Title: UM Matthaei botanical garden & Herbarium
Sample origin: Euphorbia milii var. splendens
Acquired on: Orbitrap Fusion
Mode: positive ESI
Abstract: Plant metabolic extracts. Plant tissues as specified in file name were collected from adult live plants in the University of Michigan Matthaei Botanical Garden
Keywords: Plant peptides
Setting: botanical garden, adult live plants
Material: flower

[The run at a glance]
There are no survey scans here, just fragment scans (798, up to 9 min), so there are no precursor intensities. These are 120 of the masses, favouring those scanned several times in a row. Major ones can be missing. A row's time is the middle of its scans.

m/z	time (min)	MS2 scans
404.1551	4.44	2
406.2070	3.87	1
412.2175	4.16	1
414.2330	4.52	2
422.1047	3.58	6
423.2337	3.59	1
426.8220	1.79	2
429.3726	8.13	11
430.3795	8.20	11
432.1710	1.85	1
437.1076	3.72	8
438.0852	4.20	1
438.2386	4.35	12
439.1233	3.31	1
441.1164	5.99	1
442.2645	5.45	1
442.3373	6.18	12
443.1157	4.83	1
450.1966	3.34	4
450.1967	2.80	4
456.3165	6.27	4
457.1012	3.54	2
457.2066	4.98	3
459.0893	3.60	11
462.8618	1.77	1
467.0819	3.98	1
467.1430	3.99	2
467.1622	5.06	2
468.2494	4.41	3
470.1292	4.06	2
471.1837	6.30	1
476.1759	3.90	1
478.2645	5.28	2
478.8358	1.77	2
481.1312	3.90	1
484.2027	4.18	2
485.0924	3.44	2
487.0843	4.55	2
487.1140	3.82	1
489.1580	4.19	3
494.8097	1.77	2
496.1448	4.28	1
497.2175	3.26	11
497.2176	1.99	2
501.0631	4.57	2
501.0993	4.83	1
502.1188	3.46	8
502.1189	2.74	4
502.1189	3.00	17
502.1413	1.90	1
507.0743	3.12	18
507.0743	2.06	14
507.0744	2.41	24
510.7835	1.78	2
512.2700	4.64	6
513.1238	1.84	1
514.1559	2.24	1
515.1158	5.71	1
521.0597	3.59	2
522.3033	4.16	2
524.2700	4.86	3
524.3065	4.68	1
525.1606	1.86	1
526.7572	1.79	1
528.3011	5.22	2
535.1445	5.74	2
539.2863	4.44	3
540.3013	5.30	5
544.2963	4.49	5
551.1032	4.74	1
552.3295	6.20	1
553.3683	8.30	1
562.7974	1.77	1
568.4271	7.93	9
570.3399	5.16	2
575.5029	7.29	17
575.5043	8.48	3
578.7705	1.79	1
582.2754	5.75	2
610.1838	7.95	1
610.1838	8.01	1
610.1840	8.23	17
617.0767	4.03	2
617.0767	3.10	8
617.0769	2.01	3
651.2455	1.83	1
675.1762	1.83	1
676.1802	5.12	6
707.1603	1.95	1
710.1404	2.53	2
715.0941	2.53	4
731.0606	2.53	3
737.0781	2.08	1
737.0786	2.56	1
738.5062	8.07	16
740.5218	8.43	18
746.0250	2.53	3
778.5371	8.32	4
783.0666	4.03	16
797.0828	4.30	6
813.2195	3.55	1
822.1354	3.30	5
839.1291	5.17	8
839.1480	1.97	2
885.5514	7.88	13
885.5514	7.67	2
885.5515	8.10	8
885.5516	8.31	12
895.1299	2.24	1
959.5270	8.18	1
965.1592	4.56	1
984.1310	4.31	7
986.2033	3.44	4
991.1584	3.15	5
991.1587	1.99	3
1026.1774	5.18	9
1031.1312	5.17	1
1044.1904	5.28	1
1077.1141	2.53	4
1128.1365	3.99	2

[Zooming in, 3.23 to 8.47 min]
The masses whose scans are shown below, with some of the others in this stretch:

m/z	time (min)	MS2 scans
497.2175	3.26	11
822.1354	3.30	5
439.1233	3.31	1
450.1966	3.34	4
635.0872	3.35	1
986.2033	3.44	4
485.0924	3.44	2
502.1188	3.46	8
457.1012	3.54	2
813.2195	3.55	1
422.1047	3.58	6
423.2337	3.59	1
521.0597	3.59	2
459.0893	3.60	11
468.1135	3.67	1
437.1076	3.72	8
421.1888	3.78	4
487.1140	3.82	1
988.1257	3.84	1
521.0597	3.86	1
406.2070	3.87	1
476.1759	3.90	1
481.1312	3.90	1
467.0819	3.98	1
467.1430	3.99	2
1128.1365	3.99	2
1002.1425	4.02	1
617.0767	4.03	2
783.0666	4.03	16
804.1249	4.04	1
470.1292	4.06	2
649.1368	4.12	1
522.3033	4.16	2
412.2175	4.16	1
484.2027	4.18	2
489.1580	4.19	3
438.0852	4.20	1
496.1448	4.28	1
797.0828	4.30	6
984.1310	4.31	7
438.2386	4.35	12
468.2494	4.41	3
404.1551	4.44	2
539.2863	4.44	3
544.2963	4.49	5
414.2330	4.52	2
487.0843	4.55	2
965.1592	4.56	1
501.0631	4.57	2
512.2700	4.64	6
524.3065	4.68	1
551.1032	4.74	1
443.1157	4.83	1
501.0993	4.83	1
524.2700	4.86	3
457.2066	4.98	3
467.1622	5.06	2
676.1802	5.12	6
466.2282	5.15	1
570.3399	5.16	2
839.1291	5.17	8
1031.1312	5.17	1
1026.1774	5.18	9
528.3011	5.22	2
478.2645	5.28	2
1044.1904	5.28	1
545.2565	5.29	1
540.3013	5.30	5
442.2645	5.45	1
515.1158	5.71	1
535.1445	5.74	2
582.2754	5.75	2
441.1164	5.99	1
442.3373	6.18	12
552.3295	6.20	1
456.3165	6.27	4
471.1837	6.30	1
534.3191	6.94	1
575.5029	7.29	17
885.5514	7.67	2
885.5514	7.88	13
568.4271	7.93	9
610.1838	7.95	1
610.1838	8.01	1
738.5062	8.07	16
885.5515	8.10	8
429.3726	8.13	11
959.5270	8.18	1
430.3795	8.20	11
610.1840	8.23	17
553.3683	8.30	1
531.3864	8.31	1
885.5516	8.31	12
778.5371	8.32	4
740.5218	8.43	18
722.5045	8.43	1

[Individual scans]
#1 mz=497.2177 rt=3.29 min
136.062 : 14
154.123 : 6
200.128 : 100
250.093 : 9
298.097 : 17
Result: By mass alone: 154.123 C9H16NO+, 136.062 C5H6N5+. Formula candidates: C21H33N6O6S+, score 0.33.

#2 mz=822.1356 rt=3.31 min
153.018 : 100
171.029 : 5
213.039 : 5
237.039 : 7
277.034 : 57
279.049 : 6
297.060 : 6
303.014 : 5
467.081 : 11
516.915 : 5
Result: Likely formula C34H28O23 ([M+NH4]+, ion C34H32NO23+). Estimated probability 0.96.

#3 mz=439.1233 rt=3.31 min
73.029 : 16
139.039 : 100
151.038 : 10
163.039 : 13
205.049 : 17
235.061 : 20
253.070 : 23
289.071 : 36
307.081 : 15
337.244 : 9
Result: Peaks explained: 289.071 C15H13O6+, 253.070 C12H13O6+, 139.039 C7H7O3+. Likely formula C20H22O11 ([M+H]+, ion C20H23O11+). Estimated probability 0.98. Likely class: Flavonoids.
Structure candidates for C20H22O11 [M+H]+, most likely first: Loquatoside, Oc1cc(O)c2c(c1)OC(c1ccc(O)c(O)c1)C(OC1OCC(O)C(O)C1O)C2O: 0.06; Oc1cc(O)c2c(c1)OC(c1cc(O)c(O)c(O)c1)C(OC1OCC(O)C(O)C1O)C2 (in silico): 0.04; other: 0.90

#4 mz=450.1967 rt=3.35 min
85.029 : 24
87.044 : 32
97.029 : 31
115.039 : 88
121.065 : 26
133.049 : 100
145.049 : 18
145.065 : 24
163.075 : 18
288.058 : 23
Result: Fragment formulas: 133.049 C5H9O4+, 115.039 C5H7O3+, 87.044 C4H7O2+. osmanthuside H, OCC1(O)COC(OCC2OC(OCCc3ccc(O)cc3)C(O)C(O)C2O)C1O or a close isomer (C19H28O11, [M+NH4]+). Estimated probability 0.92. Likely class: Phenols.

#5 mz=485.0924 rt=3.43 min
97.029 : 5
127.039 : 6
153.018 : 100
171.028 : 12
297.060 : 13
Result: [3,4,5-trihydroxy-6-(3,4,5-trihydroxybenzoyl)oxyoxan-2-yl]methyl 3,4,5-trihydroxybenzoate, C20H20O14, [M+H]+, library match (level 2). SMILES O=C(OCC1OC(OC(=O)c2cc(O)c(O)c(O)c2)C(O)C(O)C1O)c1cc(O)c(O)c(O)c1 Regioisomers cannot be ruled out by MS2. Compound class: Tannins.

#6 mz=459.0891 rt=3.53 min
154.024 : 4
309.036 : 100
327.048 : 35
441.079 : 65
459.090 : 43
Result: Fragments: 441.079 C20H18NaO10+, 309.036 C15H10NaO6+. Best ion formula, uncertain: C20H20NaO11+. Estimated probability 0.58.

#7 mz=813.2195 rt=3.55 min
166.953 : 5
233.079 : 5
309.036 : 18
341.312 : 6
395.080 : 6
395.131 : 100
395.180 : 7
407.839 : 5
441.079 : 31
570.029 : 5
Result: Best ion formula, uncertain: C34H46KO20+. Another ion of the same compound would help confirm this. Estimated probability 0.53.

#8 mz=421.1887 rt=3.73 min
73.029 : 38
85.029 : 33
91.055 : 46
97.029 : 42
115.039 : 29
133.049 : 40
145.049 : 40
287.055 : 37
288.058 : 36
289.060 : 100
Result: By mass alone: 145.049 C6H9O4+, 133.049 C5H9O4+, 97.029 C5H5O2+, 91.055 C7H7+, 85.029 C4H5O2+.

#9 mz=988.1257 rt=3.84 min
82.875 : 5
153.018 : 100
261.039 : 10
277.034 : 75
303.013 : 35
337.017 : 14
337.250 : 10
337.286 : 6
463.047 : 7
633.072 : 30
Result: Fragment formulas: 633.072 C27H21O18+, 277.034 C13H9O7+, 261.039 C13H9O6+, 153.018 C7H5O4+. Best ion formula, uncertain: C41H34NO28+. Estimated probability 0.65. Likely class: Tannins.

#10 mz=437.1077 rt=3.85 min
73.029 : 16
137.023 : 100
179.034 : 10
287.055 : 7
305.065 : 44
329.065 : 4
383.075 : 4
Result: Likely formula C20H20O11 ([M+H]+, ion C20H21O11+). Estimated probability 0.98.
Structure candidates for C20H20O11 [M+H]+, most likely first: Oc1cc(O)c2c(c1)OC(c1cc(O)c(O)c(O)c1)C(OC1OCC(O)C(O)C1O)=C2: 0.06; O=C1c2ccc(O)cc2OC(c2cc(O)c(O)c(O)c2)C1OC1OCC(O)C(O)C1O (in silico): 0.06; other: 0.88

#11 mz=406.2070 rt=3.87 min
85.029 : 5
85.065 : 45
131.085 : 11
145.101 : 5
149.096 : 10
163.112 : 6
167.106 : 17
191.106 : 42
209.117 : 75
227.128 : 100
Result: 12:4+3O fatty acyl hexoside, C18H28O9, [M+NH4]+, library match (level 2). SMILES O=C(O)CC1CCC(=O)C1CC=CCCOC1OC(CO)C(O)C(O)C1O Regioisomers cannot be ruled out by MS2. Class: Lipids and lipid-like molecules > Fatty Acyls.

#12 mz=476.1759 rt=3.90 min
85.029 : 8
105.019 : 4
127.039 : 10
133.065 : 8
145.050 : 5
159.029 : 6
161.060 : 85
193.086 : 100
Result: Likely formula C20H26O12 ([M+NH4]+, ion C20H30NO12+). Estimated probability 0.99. Likely class: Organooxygen compounds.
Structure candidates for C20H26O12 [M+NH4]+, most likely first: COc1cc(C=CCO)cc(OC)c1OC1OC(COC(=O)CC(=O)O)C(O)C(O)C1O (in silico): 0.20; other: 0.80

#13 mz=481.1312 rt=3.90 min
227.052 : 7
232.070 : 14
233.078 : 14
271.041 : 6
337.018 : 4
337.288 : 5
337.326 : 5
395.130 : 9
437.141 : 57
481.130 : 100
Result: Comes out with scan 12, and together they fit one molecule, C20H26O12, as [M+NH4]+ there and [M+Na]+ here. The ion is then C20H26NaO12+.
Structure candidates for C20H26O12 [M+Na]+, most likely first: COc1cc(C=CCO)cc(OC)c1OC1OC(COC(=O)CC(=O)O)C(O)C(O)C1O (in silico): 0.20; other: 0.80

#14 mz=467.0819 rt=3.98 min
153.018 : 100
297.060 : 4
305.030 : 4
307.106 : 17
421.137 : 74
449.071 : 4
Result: The ion is C20H19O13+. Estimated probability 0.98.

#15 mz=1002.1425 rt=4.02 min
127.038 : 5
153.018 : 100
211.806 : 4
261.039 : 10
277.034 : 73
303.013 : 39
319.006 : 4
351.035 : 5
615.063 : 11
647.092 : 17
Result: Best ion formula, uncertain: C42H36NO28+. Another ion of the same compound would help confirm this. Estimated probability 0.51.

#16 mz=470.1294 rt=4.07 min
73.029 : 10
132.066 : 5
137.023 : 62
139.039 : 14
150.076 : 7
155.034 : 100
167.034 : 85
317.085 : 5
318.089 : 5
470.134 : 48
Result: Assigned product ions: 167.034 C8H7O4+, 155.034 C7H7O4+, 137.023 C7H5O3+. Likely formula C20H20O12 ([M+NH4]+, ion C20H24NO12+). Estimated probability 0.92.

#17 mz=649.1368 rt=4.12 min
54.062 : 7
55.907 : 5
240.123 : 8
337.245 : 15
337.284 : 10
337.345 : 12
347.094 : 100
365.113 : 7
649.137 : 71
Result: Best ion formula, uncertain: C27H30NaO17+.

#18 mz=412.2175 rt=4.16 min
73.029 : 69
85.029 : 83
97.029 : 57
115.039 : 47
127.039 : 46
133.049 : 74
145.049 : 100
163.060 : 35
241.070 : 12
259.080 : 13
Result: Assigned product ions: 145.049 C6H9O4+, 133.049 C5H9O4+, 115.039 C5H7O3+, 97.029 C5H5O2+, 85.029 C4H5O2+, 73.029 C3H5O2+. C17H30O10, seen as [M+NH4]+. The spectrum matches 3-Hexenylvicianoside, CCC=CCCOC1OC(COC2OCC(O)C(O)C2O)C(O)C(O)C1O (MSI level 2). No standard was run, so an isomer is possible. (Lipids and lipid-like molecules > Fatty Acyls)

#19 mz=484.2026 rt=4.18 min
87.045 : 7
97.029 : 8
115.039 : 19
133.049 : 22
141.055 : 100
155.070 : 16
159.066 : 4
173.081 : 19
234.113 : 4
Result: Assigned ions: 173.081 C8H13O4+, 141.055 C7H9O3+, 133.049 C5H9O4+. Likely formula C19H30O13 ([M+NH4]+, ion C19H34NO13+). Estimated probability 0.97.

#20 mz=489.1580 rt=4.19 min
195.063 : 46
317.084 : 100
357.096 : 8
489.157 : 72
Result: Comes out with scan 19, and together they fit one molecule, C19H30O13, as [M+NH4]+ there and [M+Na]+ here. So this ion is probably C19H30NaO13+.

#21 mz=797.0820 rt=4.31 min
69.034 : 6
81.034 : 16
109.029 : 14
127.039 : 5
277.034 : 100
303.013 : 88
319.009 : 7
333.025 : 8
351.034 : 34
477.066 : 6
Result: The ion is C35H25O22+. Estimated probability 0.96. Likely class: Tannins.

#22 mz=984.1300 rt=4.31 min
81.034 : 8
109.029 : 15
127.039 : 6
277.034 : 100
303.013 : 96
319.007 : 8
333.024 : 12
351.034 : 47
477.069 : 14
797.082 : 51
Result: The ion is C42H34NO27+. Estimated probability 0.98. Likely class: Tannins.
Structure candidates for C42H30O27 [M+NH4]+, most likely first: COC(=O)C(=O)CC1C(=O)OC2C3COC(=O)c4cc(O)c(O)c(O)c4-c4c(cc(O)c(O)c4O)C(=O)OC2C(OC(=O)c2cc(O)c(O)c4c2C1C(=O)O4)C(OC(=O)c1cc(O)c(O)c(O)c1)O3: 0.08; COC(=O)C1(O)C(=O)C2=C3C(=O)OC(C2O)C(C2OC(=O)c4cc(O)c(O)c(O)c4-c4c(cc(O)c(O)c4O)C(=O)OCC2OC(=O)c2cc(O)c(O)c(O)c2)OC(=O)c2cc(O)c(O)c(O)c2C31: 0.04; other: 0.88

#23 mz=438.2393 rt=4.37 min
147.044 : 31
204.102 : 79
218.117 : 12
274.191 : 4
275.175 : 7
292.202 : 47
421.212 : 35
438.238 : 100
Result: The ion is C25H32N3O4+. Estimated probability 1.00.

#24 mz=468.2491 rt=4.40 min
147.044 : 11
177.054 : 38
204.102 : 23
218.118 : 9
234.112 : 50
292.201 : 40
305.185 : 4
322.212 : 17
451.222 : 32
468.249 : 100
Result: The ion is C26H34N3O5+. Estimated probability 1.00.

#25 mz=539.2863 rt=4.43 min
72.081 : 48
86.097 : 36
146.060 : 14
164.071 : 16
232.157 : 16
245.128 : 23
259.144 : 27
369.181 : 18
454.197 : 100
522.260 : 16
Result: Likely formula C29H38N4O6 ([M+H]+, ion C29H39N4O6+). Estimated probability 0.93.

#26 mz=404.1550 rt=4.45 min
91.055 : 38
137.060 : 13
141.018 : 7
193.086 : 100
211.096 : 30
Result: Likely formula C17H22O10 ([M+NH4]+, ion C17H26NO10+). Estimated probability 1.00. Likely class: Organooxygen compounds.
Structure candidates for C17H22O10 [M+NH4]+, most likely first: O=C(Cc1ccccc1)OCC(CO)OC1OC(C(=O)O)C(O)C(O)C1O (in silico): 0.07; O=C(Cc1ccccc1)OCC(O)COC1OC(C(=O)O)C(O)C(O)C1O (in silico): 0.04; other: 0.89

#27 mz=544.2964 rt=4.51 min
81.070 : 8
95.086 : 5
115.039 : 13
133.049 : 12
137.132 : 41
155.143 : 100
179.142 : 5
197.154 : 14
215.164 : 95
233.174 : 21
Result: Likely formula C23H42O13 ([M+NH4]+, ion C23H46NO13+). Estimated probability 0.89. Likely class: Fatty Acyls.

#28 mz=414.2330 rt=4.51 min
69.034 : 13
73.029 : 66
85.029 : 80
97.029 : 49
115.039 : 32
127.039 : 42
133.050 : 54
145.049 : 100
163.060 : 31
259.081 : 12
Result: Fragment formulas: 145.049 C6H9O4+, 85.029 C4H5O2+, 73.029 C3H5O2+. [M+NH4]+ of C17H32O10; a weak lead is hexyl 6-O-pentopyranosylhexopyranoside, CCCCCCOC1OC(COC2OCC(O)C(O)C2O)C(O)C(O)C1O or something close to it. Estimated probability 0.53. Likely class: Fatty Acyls.
Structure candidates for C17H32O10 [M+NH4]+, most likely first: hexyl 6-O-pentopyranosylhexopyranoside, CCCCCCOC1OC(COC2OCC(O)C(O)C2O)C(O)C(O)C1O: 0.42; 1-Hexanol arabinosylglucoside, CCCCCCOC1OC(COC2OC(CO)C(O)C2O)C(O)C(O)C1O: 0.09; other: 0.49

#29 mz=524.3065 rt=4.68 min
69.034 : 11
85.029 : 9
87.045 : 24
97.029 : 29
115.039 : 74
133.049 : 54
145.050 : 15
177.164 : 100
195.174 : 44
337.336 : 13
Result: C24H42O11, [M+NH4]+, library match (level 2). SMILES CC(O)C=CC1C(C)CC(OC2OC(COC3OCC(O)(CO)C3O)C(O)C(O)C2O)CC1(C)C A positional isomer or stereoisomer could give the same spectrum. Belongs to Prenol lipids.

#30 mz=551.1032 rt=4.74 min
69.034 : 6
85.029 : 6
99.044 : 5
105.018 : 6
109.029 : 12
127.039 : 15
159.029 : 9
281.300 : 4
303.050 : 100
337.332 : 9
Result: Fragments: 303.050 C15H11O7+, 159.029 C6H7O5+, 127.039 C6H7O3+, 109.029 C6H5O2+. [M+H]+, C24H22O15, O=C(O)CC(=O)OCC1OC(Oc2c(-c3ccc(O)c(O)c3)oc3cc(O)cc(O)c3c2=O)C(O)C(O)C1O, Quercetin 3-O-malonylglucoside [level 2] A positional isomer or stereoisomer could give the same spectrum. (Phenylpropanoids and polyketides / Flavonoids)

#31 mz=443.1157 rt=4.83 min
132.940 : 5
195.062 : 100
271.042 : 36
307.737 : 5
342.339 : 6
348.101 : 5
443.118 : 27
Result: Formula candidates: C17H24NaO12+, score 0.45.

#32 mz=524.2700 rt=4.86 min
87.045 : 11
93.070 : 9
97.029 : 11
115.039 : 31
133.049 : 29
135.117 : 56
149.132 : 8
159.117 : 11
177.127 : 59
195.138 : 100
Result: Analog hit: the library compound | CC(C=CC1(O)C(C)CC(=O)CC1(C)C)OC1OC(COC2OCC(O)C(O)C2O)C(O)C(O)C1O | [M+NH4]+ | delta -14.0157 | -CH2. Formula C23H38O12, [M+NH4]+. The scaffold is a hypothesis.

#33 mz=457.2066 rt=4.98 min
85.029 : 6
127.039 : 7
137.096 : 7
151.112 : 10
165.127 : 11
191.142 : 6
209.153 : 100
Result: Likely formula C22H32O10 ([M+H]+, ion C22H33O10+). Estimated probability 0.93.
Structure candidates for C22H32O10 [M+H]+, most likely first: CC1=CC(=O)CC(C)(C)C1C=CC(C)OC1OC(COC(=O)CC(=O)O)C(O)C(O)C1O (in silico): 0.15; other: 0.85

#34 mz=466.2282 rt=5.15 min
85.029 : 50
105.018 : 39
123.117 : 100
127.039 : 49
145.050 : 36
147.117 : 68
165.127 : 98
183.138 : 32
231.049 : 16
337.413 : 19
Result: Assigned product ions: 165.127 C11H17O+, 147.117 C11H15+, 127.039 C6H7O3+, 123.117 C9H15+, 105.018 C3H5O4+, 85.029 C4H5O2+. Likely formula C20H32O11 ([M+NH4]+, ion C20H36NO11+). Estimated probability 0.96.

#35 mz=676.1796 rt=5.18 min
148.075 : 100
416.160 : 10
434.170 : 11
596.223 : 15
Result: Mass differences fit SO3 to 596.223. By mass alone: 148.075 C9H10NO+.

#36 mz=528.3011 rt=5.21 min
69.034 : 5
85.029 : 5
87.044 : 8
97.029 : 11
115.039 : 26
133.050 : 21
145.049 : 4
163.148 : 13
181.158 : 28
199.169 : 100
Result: Fragments: 199.169 C12H23O2+, 181.158 C12H21O+, 115.039 C5H7O3+. Likely formula C23H42O12 ([M+NH4]+, ion C23H46NO12+). Estimated probability 0.73.

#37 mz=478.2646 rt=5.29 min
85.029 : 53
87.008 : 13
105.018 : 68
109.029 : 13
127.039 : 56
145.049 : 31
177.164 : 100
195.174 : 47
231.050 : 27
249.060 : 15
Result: Fragment formulas: 177.164 C13H21+, 127.039 C6H7O3+, 105.018 C3H5O4+, 85.029 C4H5O2+. Likely formula C22H36O10 ([M+NH4]+, ion C22H40NO10+). Estimated probability 0.96.

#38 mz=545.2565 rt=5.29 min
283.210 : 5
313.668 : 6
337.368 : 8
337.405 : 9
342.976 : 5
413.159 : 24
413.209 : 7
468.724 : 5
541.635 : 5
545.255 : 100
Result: The ion is C24H42NaO12+. Another ion of the same compound would help confirm this.

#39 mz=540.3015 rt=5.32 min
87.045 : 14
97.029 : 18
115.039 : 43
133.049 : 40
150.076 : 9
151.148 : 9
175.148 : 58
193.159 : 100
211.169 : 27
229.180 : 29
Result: Likely formula C24H42O12 ([M+NH4]+, ion C24H46NO12+). Estimated probability 0.97.

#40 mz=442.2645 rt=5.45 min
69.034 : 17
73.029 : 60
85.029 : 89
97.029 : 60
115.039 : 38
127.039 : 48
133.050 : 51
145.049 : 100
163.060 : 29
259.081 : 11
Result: Level 2: 2-octoxy-6-[[(2S,3R,4S,5R)-3,4,5-trihydroxyoxan-2-yl]oxymethyl]oxane-3,4,5-triol | C19H36O10 | [M+NH4]+ | O1C(COC2OCC(O)C(O)C2O)C(O)C(O)C(O)C1OCCCCCCCC Isomers are not excluded. Compound class: Lipids and lipid-like molecules / Fatty Acyls.

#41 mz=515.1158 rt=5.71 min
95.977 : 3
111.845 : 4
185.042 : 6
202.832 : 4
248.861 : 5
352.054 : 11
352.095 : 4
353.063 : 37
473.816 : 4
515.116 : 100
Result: Mass differences fit C6H10O5 to 353.063. [M+Na]+ of C23H24O12; a weak lead is Flavoyadorinin A, COc1cc(O)c2c(=O)c(OC3OC(CO)C(O)C(O)C3O)c(-c3ccc(O)c(OC)c3)oc2c1 or something close to it. Estimated probability 0.51. Likely class: Flavonoids.

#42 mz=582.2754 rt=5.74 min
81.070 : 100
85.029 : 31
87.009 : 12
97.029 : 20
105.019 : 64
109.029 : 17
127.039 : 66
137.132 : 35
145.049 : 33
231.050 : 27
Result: Fragments: 127.039 C6H7O3+, 81.070 C6H9+. Likely formula C25H40O14 ([M+NH4]+, ion C25H44NO14+). Estimated probability 0.99.

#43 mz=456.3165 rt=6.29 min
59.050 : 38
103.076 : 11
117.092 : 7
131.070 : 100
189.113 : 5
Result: Likely formula C21H42O9 ([M+NH4]+, ion C21H46NO9+). Estimated probability 0.99. Likely class: Organooxygen compounds.
Structure candidates for C21H42O9 [M+NH4]+, most likely first: CC(O)COC(C)COC(C)COC(C)COC(C)COC(C)COC(C)C(=O)O (in silico): 0.15; CC(O)COC(C)COC(C)COC(C)COC(C)COC(C)COCCC(=O)O: 0.05; other: 0.80

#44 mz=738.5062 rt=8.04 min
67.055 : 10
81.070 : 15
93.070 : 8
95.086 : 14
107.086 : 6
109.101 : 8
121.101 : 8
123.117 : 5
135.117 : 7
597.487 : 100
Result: Lipid: PE 36:5 (C41H72NO8P, [M+H]+). Sum composition; the individual chains are not resolved.

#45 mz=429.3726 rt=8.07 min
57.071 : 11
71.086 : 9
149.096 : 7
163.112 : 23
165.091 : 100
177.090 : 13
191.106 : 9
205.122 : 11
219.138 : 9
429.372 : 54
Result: Fragments: 219.138 C14H19O2+, 205.122 C13H17O2+, 165.091 C10H13O2+, 163.112 C11H15O+, 71.086 C5H11+, 57.071 C4H9+. The ion is C29H49O2+. Estimated probability 0.99. Likely class: Prenol lipids.

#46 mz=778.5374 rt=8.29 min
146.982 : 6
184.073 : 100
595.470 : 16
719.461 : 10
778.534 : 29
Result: Lipid PC 36:6 (C44H76NO8P, [M+H]+); chains and positions are not fixed. Estimated probability 0.97.

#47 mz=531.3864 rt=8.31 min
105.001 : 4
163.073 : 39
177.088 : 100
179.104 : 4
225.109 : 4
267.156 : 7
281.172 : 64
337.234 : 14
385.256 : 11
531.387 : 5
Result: Unassigned.

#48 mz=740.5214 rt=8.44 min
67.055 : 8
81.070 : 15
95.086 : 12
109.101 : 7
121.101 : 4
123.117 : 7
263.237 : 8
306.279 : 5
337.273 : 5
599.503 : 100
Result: [M+H]+ of PE 36:4, C41H74NO8P (rule-based lipid annotation).

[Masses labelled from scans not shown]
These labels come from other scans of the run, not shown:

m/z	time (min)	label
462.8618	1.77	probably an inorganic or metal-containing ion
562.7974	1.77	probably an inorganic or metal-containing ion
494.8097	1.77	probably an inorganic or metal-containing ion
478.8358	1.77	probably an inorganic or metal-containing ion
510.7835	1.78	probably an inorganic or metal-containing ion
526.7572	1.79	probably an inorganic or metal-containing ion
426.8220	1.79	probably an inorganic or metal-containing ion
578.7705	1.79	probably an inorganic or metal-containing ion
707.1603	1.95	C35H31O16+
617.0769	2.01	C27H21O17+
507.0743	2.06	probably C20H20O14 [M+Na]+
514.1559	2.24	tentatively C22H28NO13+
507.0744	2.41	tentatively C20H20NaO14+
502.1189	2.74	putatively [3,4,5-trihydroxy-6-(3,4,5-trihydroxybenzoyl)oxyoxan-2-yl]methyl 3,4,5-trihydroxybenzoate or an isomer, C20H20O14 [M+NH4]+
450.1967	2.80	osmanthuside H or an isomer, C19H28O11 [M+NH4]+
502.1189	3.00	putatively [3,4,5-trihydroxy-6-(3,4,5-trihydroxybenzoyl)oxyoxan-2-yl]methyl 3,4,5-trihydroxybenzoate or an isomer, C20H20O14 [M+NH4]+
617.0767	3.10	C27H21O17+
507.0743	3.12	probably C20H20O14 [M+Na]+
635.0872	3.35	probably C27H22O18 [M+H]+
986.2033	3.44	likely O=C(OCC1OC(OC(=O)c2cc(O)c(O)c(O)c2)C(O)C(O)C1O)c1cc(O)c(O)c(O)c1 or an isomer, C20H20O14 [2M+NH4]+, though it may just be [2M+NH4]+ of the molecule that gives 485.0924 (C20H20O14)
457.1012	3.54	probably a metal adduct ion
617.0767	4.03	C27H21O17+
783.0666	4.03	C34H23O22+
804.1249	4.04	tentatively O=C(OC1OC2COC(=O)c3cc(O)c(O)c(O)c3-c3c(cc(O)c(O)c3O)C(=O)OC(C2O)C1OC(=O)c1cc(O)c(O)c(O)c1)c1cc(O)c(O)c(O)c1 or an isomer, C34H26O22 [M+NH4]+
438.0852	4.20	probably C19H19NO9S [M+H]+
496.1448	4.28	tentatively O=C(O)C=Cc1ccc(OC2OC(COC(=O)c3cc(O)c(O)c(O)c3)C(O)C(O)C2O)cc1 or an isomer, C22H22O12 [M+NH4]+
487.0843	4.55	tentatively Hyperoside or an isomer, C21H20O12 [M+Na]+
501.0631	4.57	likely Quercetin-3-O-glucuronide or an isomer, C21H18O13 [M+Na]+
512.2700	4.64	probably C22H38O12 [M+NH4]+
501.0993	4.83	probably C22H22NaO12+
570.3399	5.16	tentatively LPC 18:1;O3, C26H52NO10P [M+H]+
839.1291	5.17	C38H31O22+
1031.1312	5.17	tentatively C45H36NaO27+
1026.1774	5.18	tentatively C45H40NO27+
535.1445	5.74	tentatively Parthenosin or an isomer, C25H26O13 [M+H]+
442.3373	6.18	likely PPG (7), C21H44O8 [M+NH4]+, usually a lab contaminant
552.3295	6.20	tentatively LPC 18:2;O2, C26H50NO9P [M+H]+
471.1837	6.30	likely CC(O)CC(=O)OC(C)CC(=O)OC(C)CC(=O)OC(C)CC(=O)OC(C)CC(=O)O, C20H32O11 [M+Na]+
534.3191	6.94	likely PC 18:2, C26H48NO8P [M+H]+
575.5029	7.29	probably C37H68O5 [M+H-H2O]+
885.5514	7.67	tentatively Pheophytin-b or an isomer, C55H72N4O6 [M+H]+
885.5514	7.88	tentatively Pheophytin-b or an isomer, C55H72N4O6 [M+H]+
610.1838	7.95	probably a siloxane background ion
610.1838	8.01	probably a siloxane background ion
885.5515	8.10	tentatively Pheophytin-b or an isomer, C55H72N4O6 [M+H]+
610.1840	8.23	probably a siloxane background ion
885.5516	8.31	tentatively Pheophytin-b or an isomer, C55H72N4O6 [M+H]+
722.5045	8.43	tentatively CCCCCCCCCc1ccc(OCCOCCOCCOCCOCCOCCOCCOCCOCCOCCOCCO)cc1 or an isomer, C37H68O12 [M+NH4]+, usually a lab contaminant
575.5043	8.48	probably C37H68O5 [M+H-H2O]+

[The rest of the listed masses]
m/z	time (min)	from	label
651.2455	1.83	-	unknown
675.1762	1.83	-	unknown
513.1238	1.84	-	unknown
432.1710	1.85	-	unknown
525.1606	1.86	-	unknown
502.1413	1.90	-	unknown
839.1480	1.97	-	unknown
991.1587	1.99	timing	probably [2M+Na]+ of the molecule that gives 507.0743 (C20H20O14)
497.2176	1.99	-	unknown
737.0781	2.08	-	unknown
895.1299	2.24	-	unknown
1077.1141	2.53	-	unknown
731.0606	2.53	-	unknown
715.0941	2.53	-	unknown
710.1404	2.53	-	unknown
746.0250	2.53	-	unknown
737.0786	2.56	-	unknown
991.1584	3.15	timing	probably [2M+Na]+ of the molecule that gives 507.0743 (C20H20O14)
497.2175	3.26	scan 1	unknown
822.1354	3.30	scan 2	probably C34H28O23 [M+NH4]+
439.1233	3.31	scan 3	probably C20H22O11 [M+H]+
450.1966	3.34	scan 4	osmanthuside H or an isomer, C19H28O11 [M+NH4]+
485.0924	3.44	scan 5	putatively [3,4,5-trihydroxy-6-(3,4,5-trihydroxybenzoyl)oxyoxan-2-yl]methyl 3,4,5-trihydroxybenzoate or an isomer, C20H20O14 [M+H]+
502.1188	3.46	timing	probably [M+NH4]+ of the molecule that gives 485.0924 (C20H20O14)
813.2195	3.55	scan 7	tentatively C34H46KO20+
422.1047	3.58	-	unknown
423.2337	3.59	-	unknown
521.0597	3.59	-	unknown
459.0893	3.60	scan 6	tentatively C20H20NaO11+
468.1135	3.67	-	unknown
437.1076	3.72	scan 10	probably C20H20O11 [M+H]+
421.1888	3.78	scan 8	unknown
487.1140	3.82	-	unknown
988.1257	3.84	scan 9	tentatively C41H34NO28+
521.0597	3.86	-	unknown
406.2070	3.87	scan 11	putatively 12:4+3O fatty acyl hexoside or an isomer, C18H28O9 [M+NH4]+
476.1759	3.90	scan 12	probably C20H26O12 [M+NH4]+
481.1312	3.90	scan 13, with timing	probably [M+Na]+ of the molecule that gives 476.1759 (C20H26O12)
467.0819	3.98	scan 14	C20H19O13+
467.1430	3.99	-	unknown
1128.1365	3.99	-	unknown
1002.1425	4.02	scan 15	tentatively C42H36NO28+
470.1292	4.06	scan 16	probably C20H20O12 [M+NH4]+
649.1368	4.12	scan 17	tentatively C27H30NaO17+
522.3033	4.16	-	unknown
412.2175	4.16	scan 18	putatively 3-Hexenylvicianoside or an isomer, C17H30O10 [M+NH4]+
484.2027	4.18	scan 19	probably C19H30O13 [M+NH4]+
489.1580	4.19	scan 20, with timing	probably [M+Na]+ of the molecule that gives 484.2027 (C19H30O13)
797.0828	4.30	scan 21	C35H25O22+
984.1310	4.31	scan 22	C42H34NO27+
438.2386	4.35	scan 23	C25H32N3O4+
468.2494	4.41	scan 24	C26H34N3O5+
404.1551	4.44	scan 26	probably C17H22O10 [M+NH4]+
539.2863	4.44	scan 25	probably C29H38N4O6 [M+H]+
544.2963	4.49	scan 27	probably C23H42O13 [M+NH4]+
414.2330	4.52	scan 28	tentatively hexyl 6-O-pentopyranosylhexopyranoside or an isomer, C17H32O10 [M+NH4]+
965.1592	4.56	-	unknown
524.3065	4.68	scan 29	putatively CC(O)C=CC1C(C)CC(OC2OC(COC3OCC(O)(CO)C3O)C(O)C(O)C2O)CC1(C)C or an isomer, C24H42O11 [M+NH4]+
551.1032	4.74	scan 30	putatively Quercetin 3-O-malonylglucoside or an isomer, C24H22O15 [M+H]+
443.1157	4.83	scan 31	unknown
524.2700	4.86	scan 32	probably C23H38O12 [M+NH4]+
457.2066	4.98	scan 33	probably C22H32O10 [M+H]+
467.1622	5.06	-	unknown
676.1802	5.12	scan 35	unknown
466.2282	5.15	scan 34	probably C20H32O11 [M+NH4]+
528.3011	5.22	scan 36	probably C23H42O12 [M+NH4]+
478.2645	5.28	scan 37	probably C22H36O10 [M+NH4]+
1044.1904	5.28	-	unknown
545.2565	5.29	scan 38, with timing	probably [M+Na]+ of the molecule that gives 540.3013 (C24H42O12)
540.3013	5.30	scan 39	probably C24H42O12 [M+NH4]+
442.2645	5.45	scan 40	putatively 2-octoxy-6-[[(2S,3R,4S,5R)-3,4,5-trihydroxyoxan-2-yl]oxymethyl]oxane-3,4,5-triol or an isomer, C19H36O10 [M+NH4]+
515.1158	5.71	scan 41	tentatively Flavoyadorinin A or an isomer, C23H24O12 [M+Na]+
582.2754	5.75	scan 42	probably C25H40O14 [M+NH4]+
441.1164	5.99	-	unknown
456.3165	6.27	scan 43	probably C21H42O9 [M+NH4]+
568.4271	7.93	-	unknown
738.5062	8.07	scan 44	PE 36:5, C41H72NO8P [M+H]+
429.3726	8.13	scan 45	C29H49O2+
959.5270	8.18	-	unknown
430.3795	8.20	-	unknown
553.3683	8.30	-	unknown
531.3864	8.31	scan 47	unknown
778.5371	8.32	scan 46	PC 36:6, C44H76NO8P [M+H]+
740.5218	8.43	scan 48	PE 36:4, C41H74NO8P [M+H]+

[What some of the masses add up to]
- At 2.06 min, 2 masses probably come from one molecule, C20H20O14: 507.0743 [M+Na]+ and 991.1587 [2M+Na]+.
- At 3.12 min, 2 masses probably come from one molecule, C20H20O14: 507.0743 [M+Na]+ and 991.1584 [2M+Na]+.
- At 3.44 min, 2 masses probably come from one molecule, putatively [3,4,5-trihydroxy-6-(3,4,5-trihydroxybenzoyl)oxyoxan-2-yl]methyl 3,4,5-trihydroxybenzoate or an isomer (C20H20O14): 485.0924 [M+H]+ and 502.1188 [M+NH4]+.
- At 3.90 min, 2 masses probably come from one molecule, C20H26O12: 476.1759 [M+NH4]+ and 481.1312 [M+Na]+.
- At 4.18 min, 2 masses probably come from one molecule, C19H30O13: 484.2027 [M+NH4]+ and 489.1580 [M+Na]+.
- At 5.30 min, 2 masses probably come from one molecule, C24H42O12: 540.3013 [M+NH4]+ and 545.2565 [M+Na]+.